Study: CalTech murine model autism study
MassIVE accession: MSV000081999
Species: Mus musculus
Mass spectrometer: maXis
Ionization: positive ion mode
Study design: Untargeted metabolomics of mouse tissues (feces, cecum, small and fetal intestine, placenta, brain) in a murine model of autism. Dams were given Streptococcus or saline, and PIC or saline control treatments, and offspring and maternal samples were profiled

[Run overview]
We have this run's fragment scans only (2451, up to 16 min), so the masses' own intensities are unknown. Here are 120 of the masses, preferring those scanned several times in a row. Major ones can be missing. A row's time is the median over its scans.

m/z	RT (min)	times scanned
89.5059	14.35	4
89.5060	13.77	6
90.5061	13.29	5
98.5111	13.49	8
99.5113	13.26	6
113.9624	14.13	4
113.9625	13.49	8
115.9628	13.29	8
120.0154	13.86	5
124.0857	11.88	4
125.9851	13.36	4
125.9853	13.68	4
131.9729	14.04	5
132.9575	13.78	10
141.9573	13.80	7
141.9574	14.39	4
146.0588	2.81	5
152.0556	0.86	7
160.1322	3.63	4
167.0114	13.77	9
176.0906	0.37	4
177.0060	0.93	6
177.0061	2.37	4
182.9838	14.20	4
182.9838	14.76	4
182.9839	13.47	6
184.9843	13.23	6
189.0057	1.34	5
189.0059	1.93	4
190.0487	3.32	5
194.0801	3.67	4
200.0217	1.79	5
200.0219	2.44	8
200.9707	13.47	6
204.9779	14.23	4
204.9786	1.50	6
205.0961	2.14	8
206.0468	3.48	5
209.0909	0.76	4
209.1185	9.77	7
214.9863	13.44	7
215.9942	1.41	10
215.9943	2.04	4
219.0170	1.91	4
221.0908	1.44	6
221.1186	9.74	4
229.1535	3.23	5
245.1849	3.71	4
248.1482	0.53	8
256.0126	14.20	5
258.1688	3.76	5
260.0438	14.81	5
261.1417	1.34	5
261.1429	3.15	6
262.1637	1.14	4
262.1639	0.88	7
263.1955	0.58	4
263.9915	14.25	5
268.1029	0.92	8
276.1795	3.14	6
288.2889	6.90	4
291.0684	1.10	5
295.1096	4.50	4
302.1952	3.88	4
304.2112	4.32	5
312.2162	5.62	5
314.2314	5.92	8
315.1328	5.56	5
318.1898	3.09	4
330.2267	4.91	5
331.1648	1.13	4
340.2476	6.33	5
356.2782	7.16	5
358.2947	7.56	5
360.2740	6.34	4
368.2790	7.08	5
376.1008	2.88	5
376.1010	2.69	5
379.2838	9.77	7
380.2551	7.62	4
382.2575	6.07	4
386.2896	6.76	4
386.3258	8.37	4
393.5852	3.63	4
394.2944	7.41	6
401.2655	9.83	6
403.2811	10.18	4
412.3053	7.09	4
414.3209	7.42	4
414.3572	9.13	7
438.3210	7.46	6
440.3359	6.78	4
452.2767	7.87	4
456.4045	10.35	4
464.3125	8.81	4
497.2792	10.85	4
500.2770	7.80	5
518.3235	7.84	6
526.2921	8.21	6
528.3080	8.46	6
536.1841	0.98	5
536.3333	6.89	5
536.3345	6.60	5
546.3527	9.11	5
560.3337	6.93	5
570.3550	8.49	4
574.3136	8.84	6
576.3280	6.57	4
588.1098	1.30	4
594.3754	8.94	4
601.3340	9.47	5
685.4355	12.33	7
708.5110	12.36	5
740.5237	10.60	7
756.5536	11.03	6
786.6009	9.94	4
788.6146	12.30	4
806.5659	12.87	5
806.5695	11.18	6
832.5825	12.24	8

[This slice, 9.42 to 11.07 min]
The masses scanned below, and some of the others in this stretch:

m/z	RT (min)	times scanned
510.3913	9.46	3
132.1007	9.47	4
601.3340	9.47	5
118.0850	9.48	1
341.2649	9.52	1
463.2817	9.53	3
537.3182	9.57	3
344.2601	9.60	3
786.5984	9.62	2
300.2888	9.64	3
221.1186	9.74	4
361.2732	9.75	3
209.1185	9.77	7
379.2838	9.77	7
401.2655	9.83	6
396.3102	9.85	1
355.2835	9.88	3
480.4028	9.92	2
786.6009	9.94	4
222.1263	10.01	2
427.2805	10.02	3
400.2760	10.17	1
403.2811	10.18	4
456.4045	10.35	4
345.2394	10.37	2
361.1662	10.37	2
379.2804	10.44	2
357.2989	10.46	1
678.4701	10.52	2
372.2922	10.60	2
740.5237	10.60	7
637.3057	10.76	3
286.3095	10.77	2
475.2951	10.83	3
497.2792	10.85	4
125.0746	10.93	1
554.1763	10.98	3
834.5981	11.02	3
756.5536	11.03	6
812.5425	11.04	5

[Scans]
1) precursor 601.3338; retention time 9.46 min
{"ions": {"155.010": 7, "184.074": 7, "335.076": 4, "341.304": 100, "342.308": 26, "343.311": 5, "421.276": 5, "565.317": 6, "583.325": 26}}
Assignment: Lipid LPI 18:0 (C27H53O12P, [M+H]+); chains and positions are not fixed.
Fragment ions: m/z 155.010 C3H8O5P+; m/z 341.304 C21H41O3+; m/z 421.276 C21H41O8+; m/z 583.325 C27H52O11P+

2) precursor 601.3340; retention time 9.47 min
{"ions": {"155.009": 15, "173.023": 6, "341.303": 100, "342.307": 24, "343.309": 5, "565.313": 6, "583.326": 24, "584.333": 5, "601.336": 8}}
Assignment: Lipid LPI 18:0 (C27H53O12P, [M+H]+); chains and positions are not fixed.
Fragment ions: m/z 155.009 C3H8O5P+; m/z 341.303 C21H41O3+; m/z 565.313 C27H50O10P+; m/z 601.336 precursor

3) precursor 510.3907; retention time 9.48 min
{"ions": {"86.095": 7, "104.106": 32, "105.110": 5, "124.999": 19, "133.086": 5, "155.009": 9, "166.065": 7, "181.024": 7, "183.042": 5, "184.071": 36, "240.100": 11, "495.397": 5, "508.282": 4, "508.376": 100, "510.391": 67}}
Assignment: Ion formula C26H57NO6P+; adduct and structure open.

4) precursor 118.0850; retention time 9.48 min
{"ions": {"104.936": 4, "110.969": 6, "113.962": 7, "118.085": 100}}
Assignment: Ion formula C5H12NO2+; adduct and structure open. This scan alone may not settle the call.

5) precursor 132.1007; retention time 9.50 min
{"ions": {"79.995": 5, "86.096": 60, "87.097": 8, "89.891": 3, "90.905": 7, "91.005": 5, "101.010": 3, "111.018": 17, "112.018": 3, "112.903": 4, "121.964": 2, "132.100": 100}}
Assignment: [M+H]+ of C6H13NO2; a weak lead is Leucine, CC(C)CC(N)C(=O)O or something close to it. Likely class: Carboxylic acids and derivatives. This scan alone may not settle the call.
Fragment ions: m/z 86.096 C5H12N+; m/z 132.100 precursor

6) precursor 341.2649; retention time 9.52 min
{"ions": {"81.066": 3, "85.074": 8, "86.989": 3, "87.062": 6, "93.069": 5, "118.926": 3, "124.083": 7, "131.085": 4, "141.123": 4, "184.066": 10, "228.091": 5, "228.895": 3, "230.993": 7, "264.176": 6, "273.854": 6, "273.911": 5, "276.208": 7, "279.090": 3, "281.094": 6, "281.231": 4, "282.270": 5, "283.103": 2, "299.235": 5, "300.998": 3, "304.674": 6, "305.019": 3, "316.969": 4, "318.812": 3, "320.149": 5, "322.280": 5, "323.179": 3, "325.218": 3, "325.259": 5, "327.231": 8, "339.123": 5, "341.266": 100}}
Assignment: Small ions: 131.085 C10H11+, 85.074 C4H9N2+.

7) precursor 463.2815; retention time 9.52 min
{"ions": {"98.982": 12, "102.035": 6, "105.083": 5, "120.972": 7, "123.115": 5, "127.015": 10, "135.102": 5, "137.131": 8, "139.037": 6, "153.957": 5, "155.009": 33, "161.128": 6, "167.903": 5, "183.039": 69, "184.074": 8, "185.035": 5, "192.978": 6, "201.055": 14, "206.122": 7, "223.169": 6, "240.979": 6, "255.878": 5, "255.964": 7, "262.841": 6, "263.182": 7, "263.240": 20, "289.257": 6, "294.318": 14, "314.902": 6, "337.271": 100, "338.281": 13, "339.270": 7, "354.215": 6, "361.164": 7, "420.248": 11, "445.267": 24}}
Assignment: [M+H]+ of C23H43O7P; probably CCCCCC=CCC=CCCCCCCCC(=O)OCC(O)COP(=O)(O)OCC or a near isomer.
Fragment ions: m/z 98.982 H4O4P+; m/z 123.115 C9H15+; m/z 127.015 C2H8O4P+; m/z 135.102 C6H15O3+; m/z 137.131 C10H17+; m/z 139.037 C7H7O3+; m/z 155.009 C3H8O5P+; m/z 183.039 C5H12O5P+; m/z 185.035 C8H10O3P+; m/z 201.055 C12H9O3+; m/z 223.169 C14H23O2+; m/z 337.271 C21H37O3+; m/z 445.267 C23H42O6P+

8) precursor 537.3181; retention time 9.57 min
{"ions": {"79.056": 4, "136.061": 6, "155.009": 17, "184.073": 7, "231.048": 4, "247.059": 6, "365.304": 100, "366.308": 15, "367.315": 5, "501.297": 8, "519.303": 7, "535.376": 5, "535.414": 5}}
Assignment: Tentatively the lipid LPG 20:2 (C26H49O9P, [M+H]+).
Fragment ions: m/z 155.009 C3H8O5P+; m/z 247.059 C13H11O5+; m/z 365.304 C23H41O3+; m/z 501.297 C26H46O7P+; m/z 519.303 C26H48O8P+

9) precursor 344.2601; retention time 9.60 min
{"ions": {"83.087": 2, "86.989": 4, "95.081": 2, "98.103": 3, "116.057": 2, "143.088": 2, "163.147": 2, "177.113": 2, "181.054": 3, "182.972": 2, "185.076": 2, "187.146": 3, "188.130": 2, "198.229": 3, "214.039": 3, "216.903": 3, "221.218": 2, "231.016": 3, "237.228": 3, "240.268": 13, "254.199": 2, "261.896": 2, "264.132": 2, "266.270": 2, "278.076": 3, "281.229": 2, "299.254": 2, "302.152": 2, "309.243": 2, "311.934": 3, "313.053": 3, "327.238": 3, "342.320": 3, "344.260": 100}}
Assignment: Ion formula probably C19H38NO2S+. This scan alone may not settle the call.

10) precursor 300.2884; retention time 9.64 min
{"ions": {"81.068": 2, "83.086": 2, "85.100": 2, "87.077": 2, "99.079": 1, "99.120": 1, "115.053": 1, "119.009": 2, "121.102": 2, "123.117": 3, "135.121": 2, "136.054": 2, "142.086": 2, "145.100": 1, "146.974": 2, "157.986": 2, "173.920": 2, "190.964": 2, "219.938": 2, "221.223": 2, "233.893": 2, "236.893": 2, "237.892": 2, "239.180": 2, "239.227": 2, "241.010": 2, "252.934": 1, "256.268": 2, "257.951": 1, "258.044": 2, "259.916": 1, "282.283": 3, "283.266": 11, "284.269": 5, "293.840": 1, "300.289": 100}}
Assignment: Ion formula C18H38NO2+; adduct and structure open.

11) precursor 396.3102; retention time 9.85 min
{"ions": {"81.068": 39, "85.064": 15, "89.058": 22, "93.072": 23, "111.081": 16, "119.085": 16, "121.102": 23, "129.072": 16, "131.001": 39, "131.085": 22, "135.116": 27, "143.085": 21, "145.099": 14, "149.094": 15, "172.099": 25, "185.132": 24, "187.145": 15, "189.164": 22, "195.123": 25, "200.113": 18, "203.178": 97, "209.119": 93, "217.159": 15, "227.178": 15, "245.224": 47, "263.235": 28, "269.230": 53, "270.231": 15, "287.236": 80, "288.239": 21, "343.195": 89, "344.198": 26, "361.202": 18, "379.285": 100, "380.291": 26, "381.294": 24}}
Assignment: Ion formula C23H42NO4+; adduct and structure open.
Fragment ions: m/z 81.068 C6H9+; m/z 85.064 C5H9O+; m/z 111.081 C7H11O+; m/z 119.085 C9H11+; m/z 131.085 C10H11+; m/z 135.116 C10H15+; m/z 143.085 C11H11+; m/z 145.099 C11H13+; m/z 149.094 C10H13O+; m/z 185.132 C14H17+; m/z 187.145 C14H19+; m/z 203.178 C15H23+; m/z 245.224 C18H29+; m/z 263.235 C18H31O+; m/z 287.236 C20H31O+; m/z 379.285 C23H39O4+

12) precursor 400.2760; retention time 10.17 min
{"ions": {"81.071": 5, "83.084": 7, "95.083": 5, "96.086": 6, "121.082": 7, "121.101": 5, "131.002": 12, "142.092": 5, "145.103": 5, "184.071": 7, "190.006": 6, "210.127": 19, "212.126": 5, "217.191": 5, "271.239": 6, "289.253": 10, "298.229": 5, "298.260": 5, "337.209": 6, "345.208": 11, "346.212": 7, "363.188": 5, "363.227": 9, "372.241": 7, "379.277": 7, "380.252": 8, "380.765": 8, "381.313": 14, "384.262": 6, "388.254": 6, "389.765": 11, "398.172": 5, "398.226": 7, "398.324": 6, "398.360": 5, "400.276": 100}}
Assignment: Mass differences fit C2H4 to 372.241. Small ions: 121.101 C9H13+, 83.084 C6H11+.

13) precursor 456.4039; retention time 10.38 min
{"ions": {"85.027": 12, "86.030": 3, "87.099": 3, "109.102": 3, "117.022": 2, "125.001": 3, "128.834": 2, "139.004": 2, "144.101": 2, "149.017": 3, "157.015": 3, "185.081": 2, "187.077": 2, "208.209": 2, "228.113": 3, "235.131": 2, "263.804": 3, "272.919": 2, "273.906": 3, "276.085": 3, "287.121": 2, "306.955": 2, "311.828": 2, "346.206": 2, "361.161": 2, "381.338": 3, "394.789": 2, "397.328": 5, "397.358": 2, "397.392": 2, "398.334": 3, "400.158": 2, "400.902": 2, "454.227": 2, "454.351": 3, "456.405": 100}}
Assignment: [M+H]+ of CAR 20:0, C27H53NO4 (rule-based lipid annotation).
Fragment ions: m/z 85.027 C4H5O2+; m/z 109.102 C8H13+; m/z 144.101 C7H14NO2+; m/z 185.081 C9H13O4+; m/z 397.328 C24H45O4+; m/z 456.405 precursor

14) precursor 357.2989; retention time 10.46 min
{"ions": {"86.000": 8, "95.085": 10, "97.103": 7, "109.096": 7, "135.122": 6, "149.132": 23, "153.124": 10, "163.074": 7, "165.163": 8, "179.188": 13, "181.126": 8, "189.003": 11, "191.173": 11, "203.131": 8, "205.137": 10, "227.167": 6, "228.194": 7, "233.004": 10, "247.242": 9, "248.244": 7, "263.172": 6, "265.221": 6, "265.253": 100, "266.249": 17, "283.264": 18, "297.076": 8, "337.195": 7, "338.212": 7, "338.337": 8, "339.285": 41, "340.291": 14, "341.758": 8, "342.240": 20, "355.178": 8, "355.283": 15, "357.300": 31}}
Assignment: Ion formula C21H41O4+; adduct and structure open.
Fragment ions: m/z 95.085 C7H11+; m/z 149.132 C11H17+; m/z 165.163 C12H21+; m/z 247.242 C18H31+; m/z 265.253 C18H33O+; m/z 339.285 C21H39O3+; m/z 357.300 precursor

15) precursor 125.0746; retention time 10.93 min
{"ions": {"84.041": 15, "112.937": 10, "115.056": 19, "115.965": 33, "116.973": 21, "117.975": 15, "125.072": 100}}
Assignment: Likely inorganic or metal-containing ion.

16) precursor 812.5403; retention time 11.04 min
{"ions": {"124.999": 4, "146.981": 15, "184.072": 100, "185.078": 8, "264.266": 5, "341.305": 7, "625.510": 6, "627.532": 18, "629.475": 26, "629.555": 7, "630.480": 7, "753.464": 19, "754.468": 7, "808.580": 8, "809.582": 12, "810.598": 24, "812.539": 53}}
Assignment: C44H79NO10P+; most likely C44H78NO10P as [M+H]+. No structure assigned. This scan alone may not settle the call.
Fragment ions: m/z 124.999 C2H6O4P+; m/z 184.072 C5H15NO4P+; m/z 185.078 C9H13O4+; m/z 264.266 C18H34N+; m/z 627.532 C41H71O4+; m/z 753.464 C41H70O10P+; m/z 812.539 precursor

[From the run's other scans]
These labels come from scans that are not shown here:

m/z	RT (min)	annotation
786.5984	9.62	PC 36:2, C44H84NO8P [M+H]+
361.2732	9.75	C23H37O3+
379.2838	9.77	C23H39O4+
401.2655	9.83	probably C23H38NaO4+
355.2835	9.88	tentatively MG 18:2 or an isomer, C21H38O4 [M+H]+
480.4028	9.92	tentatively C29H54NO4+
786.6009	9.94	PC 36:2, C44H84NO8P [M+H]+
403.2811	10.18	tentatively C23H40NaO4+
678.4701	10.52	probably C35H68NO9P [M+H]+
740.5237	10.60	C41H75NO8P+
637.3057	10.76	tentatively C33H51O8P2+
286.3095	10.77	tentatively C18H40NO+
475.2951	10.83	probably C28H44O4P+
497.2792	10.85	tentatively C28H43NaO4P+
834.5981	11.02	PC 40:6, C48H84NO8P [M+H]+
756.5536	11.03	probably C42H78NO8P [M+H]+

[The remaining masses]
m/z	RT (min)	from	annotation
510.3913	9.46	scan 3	probably C26H57NO6P+
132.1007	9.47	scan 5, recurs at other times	tentatively Leucine or an isomer, C6H13NO2 [M+H]+ (perhaps background, or a peak's tail)
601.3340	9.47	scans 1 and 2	LPI 18:0, C27H53O12P [M+H]+
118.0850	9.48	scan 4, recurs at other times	probably C5H12NO2+ (perhaps background, or a peak's tail)
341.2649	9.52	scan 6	no label
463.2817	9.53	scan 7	likely CCCCCC=CCC=CCCCCCCCC(=O)OCC(O)COP(=O)(O)OCC or an isomer, C23H43O7P [M+H]+
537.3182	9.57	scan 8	tentatively LPG 20:2, C26H49O9P [M+H]+
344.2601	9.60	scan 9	tentatively C19H38NO2S+
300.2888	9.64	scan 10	probably C18H38NO2+
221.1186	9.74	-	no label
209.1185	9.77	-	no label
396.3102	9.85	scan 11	C23H42NO4+
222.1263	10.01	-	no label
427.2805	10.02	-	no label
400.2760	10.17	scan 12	no label
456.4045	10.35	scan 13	CAR 20:0, C27H53NO4 [M+H]+
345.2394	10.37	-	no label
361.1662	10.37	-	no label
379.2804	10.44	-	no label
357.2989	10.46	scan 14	C21H41O4+
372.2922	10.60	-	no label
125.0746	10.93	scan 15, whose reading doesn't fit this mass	no label
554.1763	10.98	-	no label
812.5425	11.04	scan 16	probably C44H78NO10P [M+H]+